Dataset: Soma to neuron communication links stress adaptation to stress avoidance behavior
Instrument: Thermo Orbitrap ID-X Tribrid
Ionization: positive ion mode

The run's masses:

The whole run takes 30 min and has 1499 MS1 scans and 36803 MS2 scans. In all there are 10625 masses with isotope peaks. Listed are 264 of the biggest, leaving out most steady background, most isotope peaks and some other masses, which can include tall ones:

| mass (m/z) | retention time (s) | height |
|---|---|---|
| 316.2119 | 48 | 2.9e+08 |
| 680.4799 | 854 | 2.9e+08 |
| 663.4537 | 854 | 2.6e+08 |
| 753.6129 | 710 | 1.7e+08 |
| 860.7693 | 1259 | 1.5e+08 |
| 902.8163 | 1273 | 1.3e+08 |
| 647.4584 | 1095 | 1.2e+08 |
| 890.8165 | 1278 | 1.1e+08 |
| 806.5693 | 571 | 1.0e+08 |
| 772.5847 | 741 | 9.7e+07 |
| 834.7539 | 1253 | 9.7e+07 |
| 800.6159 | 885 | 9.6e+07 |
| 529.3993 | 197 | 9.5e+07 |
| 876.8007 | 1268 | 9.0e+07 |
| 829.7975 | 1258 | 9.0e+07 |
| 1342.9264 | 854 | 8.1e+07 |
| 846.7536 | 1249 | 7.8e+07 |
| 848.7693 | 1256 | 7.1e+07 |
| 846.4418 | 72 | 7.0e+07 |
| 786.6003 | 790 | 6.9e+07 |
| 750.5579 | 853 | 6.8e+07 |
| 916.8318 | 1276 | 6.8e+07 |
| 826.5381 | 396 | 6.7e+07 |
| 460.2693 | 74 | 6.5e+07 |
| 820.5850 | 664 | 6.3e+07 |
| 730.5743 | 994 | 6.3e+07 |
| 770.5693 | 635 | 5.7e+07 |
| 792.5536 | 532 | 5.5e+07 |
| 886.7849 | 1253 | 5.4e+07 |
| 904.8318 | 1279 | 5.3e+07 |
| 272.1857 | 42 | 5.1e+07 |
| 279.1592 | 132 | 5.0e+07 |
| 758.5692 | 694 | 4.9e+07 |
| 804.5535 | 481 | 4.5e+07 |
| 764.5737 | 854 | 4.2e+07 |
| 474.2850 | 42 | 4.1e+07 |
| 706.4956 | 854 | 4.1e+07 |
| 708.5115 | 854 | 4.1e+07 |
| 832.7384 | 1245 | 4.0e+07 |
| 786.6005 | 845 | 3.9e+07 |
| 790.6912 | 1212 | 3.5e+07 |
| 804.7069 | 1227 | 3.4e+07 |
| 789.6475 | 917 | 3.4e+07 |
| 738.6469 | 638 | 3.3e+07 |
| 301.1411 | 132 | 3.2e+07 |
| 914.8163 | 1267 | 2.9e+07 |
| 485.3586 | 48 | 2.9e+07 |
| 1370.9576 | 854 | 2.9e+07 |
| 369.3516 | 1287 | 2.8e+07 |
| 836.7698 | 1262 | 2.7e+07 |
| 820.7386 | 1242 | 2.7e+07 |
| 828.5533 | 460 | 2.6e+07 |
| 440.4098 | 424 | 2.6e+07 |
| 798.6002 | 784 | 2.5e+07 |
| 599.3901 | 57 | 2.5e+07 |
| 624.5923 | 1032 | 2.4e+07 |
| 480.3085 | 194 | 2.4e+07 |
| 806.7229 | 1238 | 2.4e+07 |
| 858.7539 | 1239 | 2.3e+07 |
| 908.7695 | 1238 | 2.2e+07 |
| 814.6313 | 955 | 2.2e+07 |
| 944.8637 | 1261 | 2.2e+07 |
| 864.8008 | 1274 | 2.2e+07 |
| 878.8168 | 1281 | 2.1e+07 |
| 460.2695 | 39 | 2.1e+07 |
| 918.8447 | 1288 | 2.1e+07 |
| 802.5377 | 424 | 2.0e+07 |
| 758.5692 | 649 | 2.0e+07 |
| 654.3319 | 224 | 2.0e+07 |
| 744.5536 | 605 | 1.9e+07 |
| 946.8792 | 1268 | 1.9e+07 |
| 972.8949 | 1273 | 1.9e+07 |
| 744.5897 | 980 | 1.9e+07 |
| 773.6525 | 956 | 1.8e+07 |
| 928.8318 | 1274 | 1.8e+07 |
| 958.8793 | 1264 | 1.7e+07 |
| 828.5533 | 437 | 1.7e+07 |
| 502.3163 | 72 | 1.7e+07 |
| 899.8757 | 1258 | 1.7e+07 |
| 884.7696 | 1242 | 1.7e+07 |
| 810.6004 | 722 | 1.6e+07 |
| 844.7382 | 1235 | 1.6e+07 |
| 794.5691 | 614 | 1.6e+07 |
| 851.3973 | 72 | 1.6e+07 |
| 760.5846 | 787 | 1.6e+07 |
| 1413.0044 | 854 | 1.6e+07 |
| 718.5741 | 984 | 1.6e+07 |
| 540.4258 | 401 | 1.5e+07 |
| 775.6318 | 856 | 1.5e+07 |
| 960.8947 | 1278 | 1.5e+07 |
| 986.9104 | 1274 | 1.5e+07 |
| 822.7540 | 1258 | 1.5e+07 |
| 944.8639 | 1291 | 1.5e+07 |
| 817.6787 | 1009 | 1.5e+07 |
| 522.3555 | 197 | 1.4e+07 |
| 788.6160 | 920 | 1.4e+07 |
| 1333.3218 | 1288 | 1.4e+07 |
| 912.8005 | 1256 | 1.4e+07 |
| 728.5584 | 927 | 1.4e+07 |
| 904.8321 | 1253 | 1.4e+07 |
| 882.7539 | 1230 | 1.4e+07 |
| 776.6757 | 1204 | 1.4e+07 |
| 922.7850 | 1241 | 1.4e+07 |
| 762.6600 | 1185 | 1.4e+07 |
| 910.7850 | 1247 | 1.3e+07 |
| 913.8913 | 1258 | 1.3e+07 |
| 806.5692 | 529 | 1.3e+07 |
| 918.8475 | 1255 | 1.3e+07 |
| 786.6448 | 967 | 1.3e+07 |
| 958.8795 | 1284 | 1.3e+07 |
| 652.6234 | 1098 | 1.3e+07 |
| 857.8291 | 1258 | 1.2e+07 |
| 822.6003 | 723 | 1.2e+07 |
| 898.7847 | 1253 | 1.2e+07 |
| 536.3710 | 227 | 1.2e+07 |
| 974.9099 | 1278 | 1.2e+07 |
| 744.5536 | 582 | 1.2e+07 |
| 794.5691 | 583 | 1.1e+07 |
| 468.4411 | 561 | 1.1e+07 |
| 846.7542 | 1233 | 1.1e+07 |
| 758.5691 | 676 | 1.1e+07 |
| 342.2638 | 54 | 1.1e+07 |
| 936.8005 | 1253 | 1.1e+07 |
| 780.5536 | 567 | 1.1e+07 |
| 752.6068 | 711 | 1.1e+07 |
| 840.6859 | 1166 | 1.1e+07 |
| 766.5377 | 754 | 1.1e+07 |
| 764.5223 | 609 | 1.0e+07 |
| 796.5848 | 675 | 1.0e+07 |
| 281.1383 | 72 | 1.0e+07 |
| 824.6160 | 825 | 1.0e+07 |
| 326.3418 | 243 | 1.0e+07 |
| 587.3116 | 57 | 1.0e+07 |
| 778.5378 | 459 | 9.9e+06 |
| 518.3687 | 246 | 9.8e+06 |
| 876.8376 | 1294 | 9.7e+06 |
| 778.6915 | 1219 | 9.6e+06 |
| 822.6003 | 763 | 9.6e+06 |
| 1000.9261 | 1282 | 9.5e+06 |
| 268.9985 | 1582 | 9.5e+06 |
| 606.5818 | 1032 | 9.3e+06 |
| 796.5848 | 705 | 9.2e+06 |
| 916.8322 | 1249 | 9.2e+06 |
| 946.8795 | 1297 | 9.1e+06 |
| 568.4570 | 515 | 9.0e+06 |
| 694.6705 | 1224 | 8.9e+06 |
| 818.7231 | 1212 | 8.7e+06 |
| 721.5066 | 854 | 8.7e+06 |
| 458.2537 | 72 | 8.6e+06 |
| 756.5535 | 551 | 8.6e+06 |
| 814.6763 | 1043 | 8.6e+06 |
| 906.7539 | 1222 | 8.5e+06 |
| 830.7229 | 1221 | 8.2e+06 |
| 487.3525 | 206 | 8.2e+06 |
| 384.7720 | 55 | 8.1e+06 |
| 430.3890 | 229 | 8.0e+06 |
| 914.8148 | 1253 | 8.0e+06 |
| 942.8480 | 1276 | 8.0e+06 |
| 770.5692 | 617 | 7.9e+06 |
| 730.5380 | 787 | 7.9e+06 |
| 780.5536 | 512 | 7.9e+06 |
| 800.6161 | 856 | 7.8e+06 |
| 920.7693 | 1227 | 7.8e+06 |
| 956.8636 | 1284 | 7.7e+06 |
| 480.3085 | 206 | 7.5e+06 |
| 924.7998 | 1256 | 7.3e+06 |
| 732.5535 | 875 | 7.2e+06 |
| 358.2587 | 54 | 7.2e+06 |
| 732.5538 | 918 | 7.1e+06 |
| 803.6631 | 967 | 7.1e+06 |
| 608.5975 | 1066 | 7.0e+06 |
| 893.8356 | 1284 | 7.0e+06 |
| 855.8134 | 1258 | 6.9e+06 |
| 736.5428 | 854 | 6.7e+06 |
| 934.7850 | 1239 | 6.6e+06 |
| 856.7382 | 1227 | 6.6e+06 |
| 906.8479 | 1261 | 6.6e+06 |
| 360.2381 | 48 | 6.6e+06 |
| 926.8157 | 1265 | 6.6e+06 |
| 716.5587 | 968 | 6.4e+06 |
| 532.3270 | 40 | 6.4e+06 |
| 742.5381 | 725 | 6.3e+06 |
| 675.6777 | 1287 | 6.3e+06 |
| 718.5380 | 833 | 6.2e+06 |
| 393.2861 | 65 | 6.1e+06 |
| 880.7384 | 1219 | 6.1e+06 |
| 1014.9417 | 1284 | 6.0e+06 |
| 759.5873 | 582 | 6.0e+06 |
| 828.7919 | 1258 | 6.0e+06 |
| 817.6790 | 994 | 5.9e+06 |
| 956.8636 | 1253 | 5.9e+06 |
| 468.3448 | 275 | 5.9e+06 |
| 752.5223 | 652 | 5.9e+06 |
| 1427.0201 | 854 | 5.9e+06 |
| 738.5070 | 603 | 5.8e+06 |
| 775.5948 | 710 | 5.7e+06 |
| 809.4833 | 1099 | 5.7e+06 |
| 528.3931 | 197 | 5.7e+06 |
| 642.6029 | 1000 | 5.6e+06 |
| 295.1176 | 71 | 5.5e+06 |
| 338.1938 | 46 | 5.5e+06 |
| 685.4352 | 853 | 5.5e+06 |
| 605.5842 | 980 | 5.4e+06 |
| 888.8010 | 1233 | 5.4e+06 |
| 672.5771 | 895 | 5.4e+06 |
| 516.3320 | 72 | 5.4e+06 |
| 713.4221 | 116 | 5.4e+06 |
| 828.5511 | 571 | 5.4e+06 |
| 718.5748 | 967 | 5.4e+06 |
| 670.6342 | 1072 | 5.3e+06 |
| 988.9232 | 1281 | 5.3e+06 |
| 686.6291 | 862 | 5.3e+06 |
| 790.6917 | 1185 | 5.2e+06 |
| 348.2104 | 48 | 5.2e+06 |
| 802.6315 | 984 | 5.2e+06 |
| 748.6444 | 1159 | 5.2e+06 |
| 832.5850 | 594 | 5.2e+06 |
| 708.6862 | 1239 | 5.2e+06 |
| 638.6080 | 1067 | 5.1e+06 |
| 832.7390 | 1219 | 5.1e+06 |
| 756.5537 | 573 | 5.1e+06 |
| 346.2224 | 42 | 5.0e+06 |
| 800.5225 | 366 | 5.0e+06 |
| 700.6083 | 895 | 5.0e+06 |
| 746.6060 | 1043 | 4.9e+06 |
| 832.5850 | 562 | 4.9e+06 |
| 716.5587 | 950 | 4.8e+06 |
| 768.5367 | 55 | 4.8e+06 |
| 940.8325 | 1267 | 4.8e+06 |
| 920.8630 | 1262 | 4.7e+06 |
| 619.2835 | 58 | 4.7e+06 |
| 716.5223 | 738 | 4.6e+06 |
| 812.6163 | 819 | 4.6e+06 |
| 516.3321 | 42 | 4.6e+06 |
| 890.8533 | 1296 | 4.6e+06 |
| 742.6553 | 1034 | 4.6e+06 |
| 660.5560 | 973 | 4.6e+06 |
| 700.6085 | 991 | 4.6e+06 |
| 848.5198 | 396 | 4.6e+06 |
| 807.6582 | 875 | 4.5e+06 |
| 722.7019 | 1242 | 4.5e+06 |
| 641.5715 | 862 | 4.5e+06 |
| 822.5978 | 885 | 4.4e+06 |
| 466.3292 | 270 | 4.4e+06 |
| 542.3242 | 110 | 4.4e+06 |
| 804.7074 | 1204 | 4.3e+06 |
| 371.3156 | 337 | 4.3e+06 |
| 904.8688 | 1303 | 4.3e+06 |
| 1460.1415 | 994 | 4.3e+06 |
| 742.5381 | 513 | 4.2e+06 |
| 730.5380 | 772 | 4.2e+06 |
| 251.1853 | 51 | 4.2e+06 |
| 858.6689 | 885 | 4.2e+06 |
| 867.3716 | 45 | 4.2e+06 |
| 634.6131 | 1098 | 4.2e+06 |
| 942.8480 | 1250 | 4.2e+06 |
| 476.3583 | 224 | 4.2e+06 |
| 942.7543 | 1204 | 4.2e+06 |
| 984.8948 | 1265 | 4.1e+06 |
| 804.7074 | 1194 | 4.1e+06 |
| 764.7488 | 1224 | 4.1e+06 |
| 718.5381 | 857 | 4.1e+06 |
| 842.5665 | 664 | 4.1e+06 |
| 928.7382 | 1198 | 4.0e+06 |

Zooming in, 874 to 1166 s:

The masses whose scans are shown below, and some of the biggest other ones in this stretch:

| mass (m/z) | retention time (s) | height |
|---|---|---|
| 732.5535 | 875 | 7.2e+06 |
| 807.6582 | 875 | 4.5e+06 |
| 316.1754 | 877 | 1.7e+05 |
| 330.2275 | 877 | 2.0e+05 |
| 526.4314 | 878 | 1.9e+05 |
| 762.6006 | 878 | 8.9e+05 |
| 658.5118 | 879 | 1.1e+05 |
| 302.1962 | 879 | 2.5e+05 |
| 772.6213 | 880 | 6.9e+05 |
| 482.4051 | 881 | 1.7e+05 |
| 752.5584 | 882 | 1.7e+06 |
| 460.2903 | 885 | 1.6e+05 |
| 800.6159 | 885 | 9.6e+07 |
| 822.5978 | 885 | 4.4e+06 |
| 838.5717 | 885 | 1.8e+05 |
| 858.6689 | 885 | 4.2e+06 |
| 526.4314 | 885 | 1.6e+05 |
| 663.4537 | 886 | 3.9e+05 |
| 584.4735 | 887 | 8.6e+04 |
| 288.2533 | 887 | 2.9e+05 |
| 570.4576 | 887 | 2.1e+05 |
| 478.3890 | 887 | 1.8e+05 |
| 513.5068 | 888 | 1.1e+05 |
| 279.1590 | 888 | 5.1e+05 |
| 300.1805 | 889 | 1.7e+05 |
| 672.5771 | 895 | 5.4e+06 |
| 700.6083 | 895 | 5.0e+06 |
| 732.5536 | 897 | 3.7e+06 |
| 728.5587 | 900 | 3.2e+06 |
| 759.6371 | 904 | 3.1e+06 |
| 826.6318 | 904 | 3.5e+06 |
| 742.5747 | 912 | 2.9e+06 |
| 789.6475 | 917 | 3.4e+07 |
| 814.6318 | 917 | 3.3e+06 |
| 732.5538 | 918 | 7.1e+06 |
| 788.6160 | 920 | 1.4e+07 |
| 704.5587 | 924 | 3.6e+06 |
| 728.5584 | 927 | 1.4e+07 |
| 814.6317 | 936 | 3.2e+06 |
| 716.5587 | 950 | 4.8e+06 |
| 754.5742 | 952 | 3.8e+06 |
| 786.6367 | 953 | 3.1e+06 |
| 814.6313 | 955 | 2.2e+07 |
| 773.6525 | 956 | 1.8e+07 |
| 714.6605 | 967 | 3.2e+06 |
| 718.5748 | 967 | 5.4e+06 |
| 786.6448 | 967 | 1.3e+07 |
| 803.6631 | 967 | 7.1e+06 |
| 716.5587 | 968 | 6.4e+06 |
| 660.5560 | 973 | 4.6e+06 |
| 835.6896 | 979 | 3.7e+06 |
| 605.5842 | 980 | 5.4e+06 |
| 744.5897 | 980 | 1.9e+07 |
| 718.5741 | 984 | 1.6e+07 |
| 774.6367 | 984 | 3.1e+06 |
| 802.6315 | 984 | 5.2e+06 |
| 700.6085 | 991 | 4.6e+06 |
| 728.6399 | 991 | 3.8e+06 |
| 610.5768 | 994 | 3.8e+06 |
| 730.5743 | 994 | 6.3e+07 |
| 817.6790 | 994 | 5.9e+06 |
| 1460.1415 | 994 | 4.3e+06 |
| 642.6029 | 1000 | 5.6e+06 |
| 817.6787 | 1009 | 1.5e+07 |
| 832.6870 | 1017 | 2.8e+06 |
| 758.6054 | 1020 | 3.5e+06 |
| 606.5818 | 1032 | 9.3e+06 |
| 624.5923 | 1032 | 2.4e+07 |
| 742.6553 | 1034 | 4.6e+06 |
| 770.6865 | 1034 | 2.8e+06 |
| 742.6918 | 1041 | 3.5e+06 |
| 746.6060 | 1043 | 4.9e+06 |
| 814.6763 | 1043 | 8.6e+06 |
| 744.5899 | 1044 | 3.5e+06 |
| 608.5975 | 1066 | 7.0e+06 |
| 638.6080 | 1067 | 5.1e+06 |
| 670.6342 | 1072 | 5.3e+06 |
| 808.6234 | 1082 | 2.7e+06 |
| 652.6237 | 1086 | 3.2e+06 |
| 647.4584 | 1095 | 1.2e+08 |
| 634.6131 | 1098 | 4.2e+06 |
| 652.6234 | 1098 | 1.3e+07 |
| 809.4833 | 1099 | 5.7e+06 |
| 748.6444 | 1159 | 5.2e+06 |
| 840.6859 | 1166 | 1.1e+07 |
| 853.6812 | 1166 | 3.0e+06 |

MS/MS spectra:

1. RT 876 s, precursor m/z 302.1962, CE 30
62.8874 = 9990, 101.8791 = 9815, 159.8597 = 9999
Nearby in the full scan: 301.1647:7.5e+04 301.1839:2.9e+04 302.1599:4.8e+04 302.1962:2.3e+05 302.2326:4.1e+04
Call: Tentative composition C15H28NO5+. This scan alone may not settle the call. Some main peaks are unassigned, so the spectrum may be mixed.

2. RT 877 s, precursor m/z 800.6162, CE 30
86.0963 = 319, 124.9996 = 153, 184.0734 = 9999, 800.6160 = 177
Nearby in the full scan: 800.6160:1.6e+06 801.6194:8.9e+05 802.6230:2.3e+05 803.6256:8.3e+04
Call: Likely formula C45H86NO8P ([M+H]+, ion C45H87NO8P+). Likely class: Glycerophospholipids.
Peaks: 184.0734 = C5H15NO4P+; 800.6160 = C45H87NO8P+ (precursor)

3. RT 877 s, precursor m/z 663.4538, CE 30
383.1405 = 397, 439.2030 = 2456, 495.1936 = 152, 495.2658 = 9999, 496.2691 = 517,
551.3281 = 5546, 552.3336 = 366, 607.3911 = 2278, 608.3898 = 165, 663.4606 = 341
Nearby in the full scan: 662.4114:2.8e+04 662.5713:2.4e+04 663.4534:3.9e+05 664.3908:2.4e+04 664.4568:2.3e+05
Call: Putatively Tris(2,4-di-tert-butylphenyl)phosphate (C42H63O4P, [M+H]+): c1c(C(C)(C)C)ccc(OP(=O)(Oc2ccc(C(C)(C)C)cc2C(C)(C)C)Oc2ccc(C(C)(C)C)cc2C(C)(C)C)c1C(C)(C)C.
Peaks: 383.1405 = C22H24O4P+; 439.2030 = C26H32O4P+; 495.2658 = C30H40O4P+; 551.3281 = C34H48O4P+; 607.3911 = C38H56O4P+

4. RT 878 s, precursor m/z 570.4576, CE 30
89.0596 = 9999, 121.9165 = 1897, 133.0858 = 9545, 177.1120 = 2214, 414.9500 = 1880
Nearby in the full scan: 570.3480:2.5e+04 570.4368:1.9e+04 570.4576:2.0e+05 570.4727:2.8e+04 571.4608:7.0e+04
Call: Likely formula C29H60O9 ([M+NH4]+, ion C29H64NO9+). This scan alone may not settle the call.
Peaks: 89.0596 = C4H9O2+; 133.0858 = C6H13O3+; 177.1120 = C8H17O4+

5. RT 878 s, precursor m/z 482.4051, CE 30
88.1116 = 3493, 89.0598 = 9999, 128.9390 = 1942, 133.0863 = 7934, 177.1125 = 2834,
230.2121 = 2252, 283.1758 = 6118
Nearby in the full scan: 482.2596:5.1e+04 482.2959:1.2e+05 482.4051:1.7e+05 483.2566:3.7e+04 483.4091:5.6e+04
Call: The ion is C25H56NO7+.

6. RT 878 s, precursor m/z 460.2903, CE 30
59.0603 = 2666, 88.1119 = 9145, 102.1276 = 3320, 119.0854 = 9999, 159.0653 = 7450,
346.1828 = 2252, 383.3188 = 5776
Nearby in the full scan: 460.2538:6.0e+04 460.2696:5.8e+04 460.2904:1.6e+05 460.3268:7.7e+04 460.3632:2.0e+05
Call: Formula candidates: C23H42NO8+, score 0.74. Under C23H42NO8+: assigned product ions: 159.0653 C7H11O4+, 119.0854 C9H11+. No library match. The spectrum may be mixed.

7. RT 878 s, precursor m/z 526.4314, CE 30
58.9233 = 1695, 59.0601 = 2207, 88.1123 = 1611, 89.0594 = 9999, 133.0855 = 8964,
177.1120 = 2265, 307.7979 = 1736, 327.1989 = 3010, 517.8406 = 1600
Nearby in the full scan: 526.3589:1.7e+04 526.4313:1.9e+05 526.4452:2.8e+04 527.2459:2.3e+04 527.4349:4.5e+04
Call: Likely formula C27H56O8 ([M+NH4]+, ion C27H60NO8+). Likely class: Organooxygen compounds.
Candidates for C27H56O8 [M+NH4]+, with the chance of each: CCCCCCCCCCCCCOCCOCCOCCOCCOCCOCCOCCO: 26%; CCCCCCCCCCCC(C)OCCOCCOCCOCCOCCOCCOCCO (in silico): 6%; something else: 68%

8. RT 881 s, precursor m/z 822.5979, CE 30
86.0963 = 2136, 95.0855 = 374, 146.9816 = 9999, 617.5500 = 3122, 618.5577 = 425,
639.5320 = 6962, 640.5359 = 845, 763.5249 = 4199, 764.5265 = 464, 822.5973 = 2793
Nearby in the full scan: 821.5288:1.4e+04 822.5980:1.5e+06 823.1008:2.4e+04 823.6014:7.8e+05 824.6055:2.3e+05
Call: Appears at about the same time as scan 2, and together they fit one molecule, C45H86NO8P, as [M+H]+ there and [M+Na]+ here. That would make the ion C45H86NNaO8P+.
Peaks: 86.0963 = C5H12N+; 146.9816 = C2H5NaO4P+; 617.5500 = C40H73O4+; 763.5249 = C42H77NaO8P+; 822.5973 = C45H86NNaO8P+ (precursor)

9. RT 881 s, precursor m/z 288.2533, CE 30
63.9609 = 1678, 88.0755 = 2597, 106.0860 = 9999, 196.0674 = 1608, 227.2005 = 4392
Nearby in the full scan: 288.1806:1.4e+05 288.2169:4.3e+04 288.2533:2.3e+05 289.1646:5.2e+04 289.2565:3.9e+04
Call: [M+H]+ of C16H33NO3: Lauryl diethanolamide, CCCCCCCCCCCC(=O)N(CCO)CCO, or an isomer much like it. Likely class: Fatty Acyls.
Candidates for C16H33NO3 [M+H]+, with the chance of each: Lauryl diethanolamide, CCCCCCCCCCCC(=O)N(CCO)CCO: 16%; something else: 84%
Peaks: 88.0755 = C4H10NO+; 106.0860 = C4H12NO2+; 227.2005 = C14H27O2+

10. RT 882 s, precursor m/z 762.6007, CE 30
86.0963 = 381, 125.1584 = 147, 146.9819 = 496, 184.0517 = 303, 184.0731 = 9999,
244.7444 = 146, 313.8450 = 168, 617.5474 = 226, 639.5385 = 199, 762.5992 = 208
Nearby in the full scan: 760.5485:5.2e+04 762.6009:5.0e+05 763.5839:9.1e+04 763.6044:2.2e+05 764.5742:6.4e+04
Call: Lipid PC 34:0 (C42H84NO8P, [M+H]+); chains and positions are not fixed.
Peaks: 184.0731 = C5H15NO4P+; 762.5992 = C42H85NO8P+ (precursor)

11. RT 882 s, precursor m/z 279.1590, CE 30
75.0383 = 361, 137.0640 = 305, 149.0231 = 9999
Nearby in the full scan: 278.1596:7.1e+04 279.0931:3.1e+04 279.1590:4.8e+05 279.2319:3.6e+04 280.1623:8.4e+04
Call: The ion is C16H23O4+.
Candidates for C16H22O4 [M+H]+, with the chance of each: Dibutyl phthalate, CCCCOC(=O)c1ccccc1C(=O)OCCCC: 26%; Octyl hydrogen phthalate, CCCCCCCCOC(=O)c1ccccc1C(=O)O: 5%; Diisobutyl phthalate, CC(C)COC(=O)c1ccccc1C(=O)OCC(C)C: 4%; something else: 65%
Peaks: 149.0231 = C8H5O3+

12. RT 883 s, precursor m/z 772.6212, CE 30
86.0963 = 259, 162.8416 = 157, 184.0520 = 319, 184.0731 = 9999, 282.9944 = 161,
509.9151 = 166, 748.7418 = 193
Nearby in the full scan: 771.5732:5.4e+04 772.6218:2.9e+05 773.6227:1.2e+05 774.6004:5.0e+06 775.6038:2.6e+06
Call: [M+H]+ of PC O-36:2, C44H86NO7P (rule-based lipid annotation).
Peaks: 184.0731 = C5H15NO4P+

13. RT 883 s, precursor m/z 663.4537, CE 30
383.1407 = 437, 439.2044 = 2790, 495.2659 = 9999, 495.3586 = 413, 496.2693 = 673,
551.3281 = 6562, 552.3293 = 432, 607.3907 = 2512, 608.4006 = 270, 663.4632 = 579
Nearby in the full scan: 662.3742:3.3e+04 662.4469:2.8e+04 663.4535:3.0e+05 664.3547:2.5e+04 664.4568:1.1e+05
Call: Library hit: Tris(2,4-di-tert-butylphenyl)phosphate; C42H63O4P; [M+H]+; CC(C)(C)c1ccc(OP(=O)(Oc2ccc(C(C)(C)C)cc2C(C)(C)C)Oc2ccc(C(C)(C)C)cc2C(C)(C)C)c(C(C)(C)C)c1.
Peaks: 383.1407 = C22H24O4P+; 495.2659 = C30H40O4P+; 551.3281 = C34H48O4P+; 607.3907 = C38H56O4P+

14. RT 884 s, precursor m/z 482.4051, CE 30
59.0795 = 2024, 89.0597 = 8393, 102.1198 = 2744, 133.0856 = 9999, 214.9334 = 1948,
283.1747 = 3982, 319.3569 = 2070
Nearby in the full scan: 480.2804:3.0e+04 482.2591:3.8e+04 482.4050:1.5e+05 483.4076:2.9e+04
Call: Likely formula C25H52O7 ([M+NH4]+, ion C25H56NO7+).
Peaks: 283.1747 = C12H27O7+

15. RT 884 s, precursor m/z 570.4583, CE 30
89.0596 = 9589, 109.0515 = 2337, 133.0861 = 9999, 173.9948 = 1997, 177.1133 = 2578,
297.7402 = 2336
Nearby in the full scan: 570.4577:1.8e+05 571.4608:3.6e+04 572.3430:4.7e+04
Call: The ion is C29H64NO9+.
Peaks: 89.0596 = C4H9O2+; 133.0861 = C6H13O3+

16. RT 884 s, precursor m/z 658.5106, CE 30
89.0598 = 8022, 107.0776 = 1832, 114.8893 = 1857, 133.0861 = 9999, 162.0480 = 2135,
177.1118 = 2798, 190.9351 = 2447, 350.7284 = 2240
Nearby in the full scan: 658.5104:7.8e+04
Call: Likely formula C33H68O11 ([M+NH4]+, ion C33H72NO11+). Likely class: Organooxygen compounds.
Peaks: 89.0598 = C4H9O2+; 133.0861 = C6H13O3+; 177.1118 = C8H17O4+

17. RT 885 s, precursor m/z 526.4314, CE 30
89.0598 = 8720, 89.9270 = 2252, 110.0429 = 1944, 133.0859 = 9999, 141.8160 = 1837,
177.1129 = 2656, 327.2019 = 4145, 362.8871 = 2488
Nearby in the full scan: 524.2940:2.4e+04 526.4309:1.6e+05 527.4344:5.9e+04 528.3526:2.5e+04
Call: Likely formula C27H56O8 ([M+NH4]+, ion C27H60NO8+). Likely class: Organooxygen compounds.
Candidates for C27H56O8 [M+NH4]+, with the chance of each: CCCCCCCCCCCCCOCCOCCOCCOCCOCCOCCOCCO: 19%; CCCCCCCCCCCC(C)OCCOCCOCCOCCOCCOCCOCCO (in silico): 10%; something else: 71%

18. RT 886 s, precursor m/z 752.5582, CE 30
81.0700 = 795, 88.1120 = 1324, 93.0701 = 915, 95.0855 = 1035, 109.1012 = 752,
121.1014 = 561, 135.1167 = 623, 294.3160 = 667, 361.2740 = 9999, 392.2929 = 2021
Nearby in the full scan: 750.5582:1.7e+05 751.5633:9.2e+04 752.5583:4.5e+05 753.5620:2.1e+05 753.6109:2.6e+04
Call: Level 3: C43H78NO7P | [M+H]+ | PE O-38:5 or isomer. Only the total of carbons and double bonds is known.
Peaks: 93.0701 = C7H9+; 95.0855 = C7H11+; 109.1012 = C8H13+; 121.1014 = C9H13+; 135.1167 = C10H15+; 294.3160 = C20H40N+; 361.2740 = C23H37O3+; 392.2929 = C20H43NO4P+

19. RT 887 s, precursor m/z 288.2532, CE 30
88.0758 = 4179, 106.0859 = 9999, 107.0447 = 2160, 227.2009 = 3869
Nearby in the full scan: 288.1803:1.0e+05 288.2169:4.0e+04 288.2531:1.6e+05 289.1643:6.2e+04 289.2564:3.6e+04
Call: [M+H]+ of C16H33NO3: Lauryl diethanolamide, CCCCCCCCCCCC(=O)N(CCO)CCO, or an isomer much like it. Likely class: Fatty Acyls.
Candidates for C16H33NO3 [M+H]+, with the chance of each: Lauryl diethanolamide, CCCCCCCCCCCC(=O)N(CCO)CCO: 16%; something else: 84%
Peaks: 88.0758 = C4H10NO+; 106.0859 = C4H12NO2+; 227.2009 = C14H27O2+

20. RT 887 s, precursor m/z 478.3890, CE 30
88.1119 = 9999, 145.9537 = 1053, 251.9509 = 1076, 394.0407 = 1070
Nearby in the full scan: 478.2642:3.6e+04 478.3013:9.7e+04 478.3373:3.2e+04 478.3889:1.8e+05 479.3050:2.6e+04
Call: The ion is C29H52NO4+. Likely class: Steroids and steroid derivatives.
Peaks: 88.1119 = C5H14N+

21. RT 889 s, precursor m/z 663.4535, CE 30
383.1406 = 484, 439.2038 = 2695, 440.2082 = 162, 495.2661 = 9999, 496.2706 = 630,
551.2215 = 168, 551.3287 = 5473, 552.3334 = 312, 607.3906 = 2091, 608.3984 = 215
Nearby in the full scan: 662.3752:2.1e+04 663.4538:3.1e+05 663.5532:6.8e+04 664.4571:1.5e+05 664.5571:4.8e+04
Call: C42H63O4P, seen as [M+H]+. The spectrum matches Tris(2,4-di-tert-butylphenyl)phosphate, CC(C)(C)c1ccc(OP(=O)(Oc2ccc(C(C)(C)C)cc2C(C)(C)C)Oc2ccc(C(C)(C)C)cc2C(C)(C)C)c(C(C)(C)C)c1 (MSI level 2).
Peaks: 383.1406 = C22H24O4P+; 439.2038 = C26H32O4P+; 495.2661 = C30H40O4P+; 551.3287 = C34H48O4P+; 607.3906 = C38H56O4P+

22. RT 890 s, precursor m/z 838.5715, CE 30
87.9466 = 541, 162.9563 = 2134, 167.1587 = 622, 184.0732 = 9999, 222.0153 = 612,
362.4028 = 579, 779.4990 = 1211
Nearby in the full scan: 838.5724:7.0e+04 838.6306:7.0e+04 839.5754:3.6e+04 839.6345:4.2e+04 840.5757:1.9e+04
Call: This mass peaks at the same time as that of scan 2, and together they fit one molecule, C45H86NO8P, as [M+H]+ there and [M+K]+ here. That would make the ion C45H86KNO8P+.
Peaks: 162.9563 = C2H5KO4P+; 779.4990 = C42H77KO8P+

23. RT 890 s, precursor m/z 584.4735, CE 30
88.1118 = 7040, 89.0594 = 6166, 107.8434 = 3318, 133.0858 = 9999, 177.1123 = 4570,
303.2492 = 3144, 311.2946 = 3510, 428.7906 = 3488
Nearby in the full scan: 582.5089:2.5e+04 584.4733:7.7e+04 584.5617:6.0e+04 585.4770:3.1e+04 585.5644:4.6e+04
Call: Tentative composition C30H66NO9+.
Peaks: 89.0594 = C4H9O2+; 133.0858 = C6H13O3+; 177.1123 = C8H17O4+; 311.2946 = C20H39O2+

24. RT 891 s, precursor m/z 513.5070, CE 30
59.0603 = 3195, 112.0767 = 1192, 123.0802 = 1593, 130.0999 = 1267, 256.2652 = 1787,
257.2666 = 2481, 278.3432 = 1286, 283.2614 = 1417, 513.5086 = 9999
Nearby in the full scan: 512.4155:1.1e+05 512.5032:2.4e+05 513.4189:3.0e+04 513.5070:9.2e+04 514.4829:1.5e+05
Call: Tentative composition C32H66NO3+. What was isolated is the M+1 isotope of that ion.

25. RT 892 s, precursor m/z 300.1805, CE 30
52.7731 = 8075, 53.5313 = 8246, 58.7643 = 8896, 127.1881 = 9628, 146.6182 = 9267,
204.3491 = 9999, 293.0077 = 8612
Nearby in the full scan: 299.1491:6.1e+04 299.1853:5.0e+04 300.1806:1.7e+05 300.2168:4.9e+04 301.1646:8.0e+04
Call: Tentative composition C15H26NO5+. Another ion of the same compound would help confirm this. Some main peaks are unassigned, so the spectrum may be mixed.

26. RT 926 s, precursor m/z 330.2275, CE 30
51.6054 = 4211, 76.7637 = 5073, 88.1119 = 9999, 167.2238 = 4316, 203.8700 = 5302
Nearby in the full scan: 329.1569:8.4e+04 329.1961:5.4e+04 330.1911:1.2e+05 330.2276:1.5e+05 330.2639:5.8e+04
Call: The ion is C17H32NO5+. This scan alone may not settle the call. Some main peaks are unassigned, so the spectrum may be mixed. The spectrum may be mixed.

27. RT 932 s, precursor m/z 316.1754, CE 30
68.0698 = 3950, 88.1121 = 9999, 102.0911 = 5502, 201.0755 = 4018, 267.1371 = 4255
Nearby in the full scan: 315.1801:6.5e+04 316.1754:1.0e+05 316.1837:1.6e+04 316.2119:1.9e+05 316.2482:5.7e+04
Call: Tentative composition C15H26NO6+. This scan alone may not settle the call. The spectrum may be mixed.
Peaks: 88.1121 = C5H14N+; 102.0911 = C5H12NO+; 201.0755 = C9H13O5+

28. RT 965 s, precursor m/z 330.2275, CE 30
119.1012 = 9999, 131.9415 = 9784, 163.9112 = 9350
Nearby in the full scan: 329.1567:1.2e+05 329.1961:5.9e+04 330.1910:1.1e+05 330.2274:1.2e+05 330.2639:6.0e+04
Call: Tentative composition C17H32NO5+. This scan alone may not settle the call. Some main peaks are unassigned, so the spectrum may be mixed. The spectrum may be mixed.

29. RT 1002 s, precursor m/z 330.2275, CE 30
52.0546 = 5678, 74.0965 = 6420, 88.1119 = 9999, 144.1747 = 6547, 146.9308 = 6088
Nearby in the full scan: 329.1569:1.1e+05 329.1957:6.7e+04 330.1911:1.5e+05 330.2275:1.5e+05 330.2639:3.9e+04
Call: The ion is C17H32NO5+.
Candidates for C17H28O5 [M+NH4]+, with the chance of each: Arteether, CCOC1OC2OC3(C)CCC4C(C)CCC(C1C)C24OO3: 26%; something else: 74%
Peaks: 74.0965 = C4H12N+; 88.1119 = C5H14N+; 144.1747 = C9H22N+

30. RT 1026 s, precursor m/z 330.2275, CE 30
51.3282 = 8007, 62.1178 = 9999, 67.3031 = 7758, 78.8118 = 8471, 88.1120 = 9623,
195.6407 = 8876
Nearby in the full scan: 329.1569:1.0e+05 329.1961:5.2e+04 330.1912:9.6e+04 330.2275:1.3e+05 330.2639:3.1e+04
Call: Tentative composition C17H32NO5+. This scan alone may not settle the call. Some main peaks are unassigned, so the spectrum may be mixed. The spectrum may be mixed.

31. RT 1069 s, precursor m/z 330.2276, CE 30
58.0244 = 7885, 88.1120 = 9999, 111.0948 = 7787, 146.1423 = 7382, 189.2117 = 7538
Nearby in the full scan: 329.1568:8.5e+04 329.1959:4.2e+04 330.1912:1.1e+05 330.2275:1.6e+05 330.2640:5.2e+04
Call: Tentative composition C17H32NO5+. This scan alone may not settle the call. Some main peaks are unassigned, so the spectrum may be mixed. The spectrum may be mixed.

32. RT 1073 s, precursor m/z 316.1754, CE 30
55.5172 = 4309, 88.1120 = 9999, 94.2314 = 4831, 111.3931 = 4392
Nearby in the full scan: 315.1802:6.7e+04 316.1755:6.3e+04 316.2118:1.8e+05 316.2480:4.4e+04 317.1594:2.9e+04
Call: Tentative composition C15H26NO6+. Another ion of the same compound would help confirm this. The spectrum may be mixed.

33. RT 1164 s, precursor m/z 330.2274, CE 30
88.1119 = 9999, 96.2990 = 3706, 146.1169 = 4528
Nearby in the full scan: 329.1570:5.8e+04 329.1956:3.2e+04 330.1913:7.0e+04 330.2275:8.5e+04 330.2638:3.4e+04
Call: The ion is C17H32NO5+. This scan alone may not settle the call. The spectrum may be mixed.
Peaks: 88.1119 = C5H14N+; 146.1169 = C7H16NO2+

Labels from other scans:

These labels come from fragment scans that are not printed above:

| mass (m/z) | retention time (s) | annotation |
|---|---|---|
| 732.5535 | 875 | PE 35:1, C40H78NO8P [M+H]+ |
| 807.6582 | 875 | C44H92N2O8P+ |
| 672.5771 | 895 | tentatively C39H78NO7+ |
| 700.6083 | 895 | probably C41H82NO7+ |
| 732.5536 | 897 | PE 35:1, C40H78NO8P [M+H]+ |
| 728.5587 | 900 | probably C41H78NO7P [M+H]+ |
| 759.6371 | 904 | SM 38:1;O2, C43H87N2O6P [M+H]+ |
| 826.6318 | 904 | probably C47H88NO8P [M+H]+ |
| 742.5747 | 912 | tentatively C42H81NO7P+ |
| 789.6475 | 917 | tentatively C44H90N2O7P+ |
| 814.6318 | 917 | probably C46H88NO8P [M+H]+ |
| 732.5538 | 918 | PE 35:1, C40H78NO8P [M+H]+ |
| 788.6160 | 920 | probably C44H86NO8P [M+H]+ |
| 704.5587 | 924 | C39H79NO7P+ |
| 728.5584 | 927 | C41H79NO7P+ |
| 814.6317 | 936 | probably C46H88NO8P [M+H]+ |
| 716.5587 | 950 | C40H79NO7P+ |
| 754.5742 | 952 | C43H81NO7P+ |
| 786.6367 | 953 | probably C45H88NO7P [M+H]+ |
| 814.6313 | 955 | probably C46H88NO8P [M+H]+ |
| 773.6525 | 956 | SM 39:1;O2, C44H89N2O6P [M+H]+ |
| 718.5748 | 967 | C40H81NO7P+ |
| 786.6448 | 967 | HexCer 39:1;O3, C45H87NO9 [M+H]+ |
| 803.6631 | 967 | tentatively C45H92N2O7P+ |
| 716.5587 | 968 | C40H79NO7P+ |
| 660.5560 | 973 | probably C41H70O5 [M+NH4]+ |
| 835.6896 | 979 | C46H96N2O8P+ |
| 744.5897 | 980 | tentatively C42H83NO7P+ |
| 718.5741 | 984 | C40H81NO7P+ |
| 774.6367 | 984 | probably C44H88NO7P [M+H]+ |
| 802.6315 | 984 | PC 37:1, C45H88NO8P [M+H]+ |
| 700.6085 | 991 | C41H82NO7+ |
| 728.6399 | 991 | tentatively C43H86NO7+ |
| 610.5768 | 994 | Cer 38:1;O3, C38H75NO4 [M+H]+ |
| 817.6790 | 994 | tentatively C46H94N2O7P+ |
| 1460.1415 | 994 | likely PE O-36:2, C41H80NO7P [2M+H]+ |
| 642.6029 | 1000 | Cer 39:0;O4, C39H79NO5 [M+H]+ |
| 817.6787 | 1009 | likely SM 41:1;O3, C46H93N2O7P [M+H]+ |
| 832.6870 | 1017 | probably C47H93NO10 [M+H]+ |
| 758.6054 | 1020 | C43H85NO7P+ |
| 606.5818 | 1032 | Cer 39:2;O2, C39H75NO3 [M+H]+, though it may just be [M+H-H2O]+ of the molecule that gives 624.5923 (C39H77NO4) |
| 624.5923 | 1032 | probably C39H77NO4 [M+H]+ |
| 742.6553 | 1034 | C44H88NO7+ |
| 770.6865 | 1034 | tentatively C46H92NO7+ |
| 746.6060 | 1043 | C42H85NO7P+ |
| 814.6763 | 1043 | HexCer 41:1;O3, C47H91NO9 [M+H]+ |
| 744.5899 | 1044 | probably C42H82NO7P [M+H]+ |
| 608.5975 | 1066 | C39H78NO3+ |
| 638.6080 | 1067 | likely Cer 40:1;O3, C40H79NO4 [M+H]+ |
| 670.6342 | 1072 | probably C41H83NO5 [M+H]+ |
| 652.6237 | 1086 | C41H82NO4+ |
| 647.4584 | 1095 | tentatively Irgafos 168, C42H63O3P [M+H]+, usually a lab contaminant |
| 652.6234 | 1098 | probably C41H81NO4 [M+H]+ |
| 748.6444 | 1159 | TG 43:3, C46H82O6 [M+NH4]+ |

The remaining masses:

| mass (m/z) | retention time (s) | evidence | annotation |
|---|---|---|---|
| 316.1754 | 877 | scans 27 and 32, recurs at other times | tentatively C15H26NO6+ (the spectrum may be mixed) (perhaps background, or a peak's tail) |
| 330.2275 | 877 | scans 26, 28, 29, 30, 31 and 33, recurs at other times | probably C17H32NO5+ (the spectrum may be mixed) (perhaps background, or a peak's tail) |
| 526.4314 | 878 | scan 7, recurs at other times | probably C27H56O8 [M+NH4]+ (perhaps background, or a peak's tail) |
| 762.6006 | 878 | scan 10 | PC 34:0, C42H84NO8P [M+H]+ |
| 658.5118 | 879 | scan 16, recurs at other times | probably C33H68O11 [M+NH4]+ (perhaps background, or a peak's tail) |
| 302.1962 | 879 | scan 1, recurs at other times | tentatively C15H28NO5+ (the spectrum may be mixed) (perhaps background, or a peak's tail) |
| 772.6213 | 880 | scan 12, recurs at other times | PC O-36:2, C44H86NO7P [M+H]+ (perhaps background, or a peak's tail) |
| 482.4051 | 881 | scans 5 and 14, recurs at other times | probably C25H52O7 [M+NH4]+ (perhaps background, or a peak's tail) |
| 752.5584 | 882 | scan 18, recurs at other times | tentatively PE O-38:5 or an isomer, C43H78NO7P [M+H]+ (perhaps background, or a peak's tail) |
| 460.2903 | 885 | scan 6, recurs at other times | unknown (perhaps background, or a peak's tail) |
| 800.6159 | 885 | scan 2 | probably C45H86NO8P [M+H]+ |
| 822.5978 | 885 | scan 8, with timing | probably [M+Na]+ of the molecule that gives 800.6159 (C45H86NO8P) |
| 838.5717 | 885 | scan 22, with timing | probably [M+K]+ of the molecule that gives 800.6159 (C45H86NO8P) |
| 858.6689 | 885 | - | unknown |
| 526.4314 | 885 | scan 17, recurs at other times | probably C27H56O8 [M+NH4]+ (perhaps background, or a peak's tail) |
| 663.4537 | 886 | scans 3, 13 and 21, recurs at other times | putatively Tris(2,4-di-tert-butylphenyl)phosphate, C42H63O4P [M+H]+, usually a lab contaminant (perhaps background, or a peak's tail) |
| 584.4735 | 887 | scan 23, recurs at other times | tentatively C30H66NO9+ (perhaps background, or a peak's tail) |
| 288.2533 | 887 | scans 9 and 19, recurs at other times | Lauryl diethanolamide or an isomer, C16H33NO3 [M+H]+, usually a lab contaminant (perhaps background, or a peak's tail) |
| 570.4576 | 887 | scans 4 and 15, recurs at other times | probably C29H60O9 [M+NH4]+ (perhaps background, or a peak's tail) |
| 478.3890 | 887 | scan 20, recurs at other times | C29H52NO4+ (perhaps background, or a peak's tail) |
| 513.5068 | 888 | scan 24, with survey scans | probably an isotope peak of 511.5085 |
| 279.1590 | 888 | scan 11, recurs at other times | C16H23O4+ (perhaps background, or a peak's tail) |
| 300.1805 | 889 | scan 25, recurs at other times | tentatively C15H26NO5+ (the spectrum may be mixed) (perhaps background, or a peak's tail) |
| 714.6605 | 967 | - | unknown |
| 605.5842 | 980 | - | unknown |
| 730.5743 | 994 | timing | probably [M+H]+ of the molecule that gives 1460.1415 (likely PE O-36:2) |
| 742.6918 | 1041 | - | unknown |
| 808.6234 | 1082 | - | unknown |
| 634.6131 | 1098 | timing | probably [M+H-H2O]+ of the molecule that gives 652.6234 (C41H81NO4) |
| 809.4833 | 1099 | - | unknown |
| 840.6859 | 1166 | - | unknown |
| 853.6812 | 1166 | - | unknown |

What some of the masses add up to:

- At 885 s, 3 masses probably come from one molecule, C45H86NO8P: 800.6159 [M+H]+, 822.5978 [M+Na]+ and 838.5717 [M+K]+.
- At 994 s, 2 masses probably come from one molecule, likely PE O-36:2 (C41H80NO7P): 1460.1415 [2M+H]+ and 730.5743 [M+H]+.
- At 1098 s, 2 masses probably come from one molecule, C41H81NO4: 652.6234 [M+H]+ and 634.6131 [M+H-H2O]+.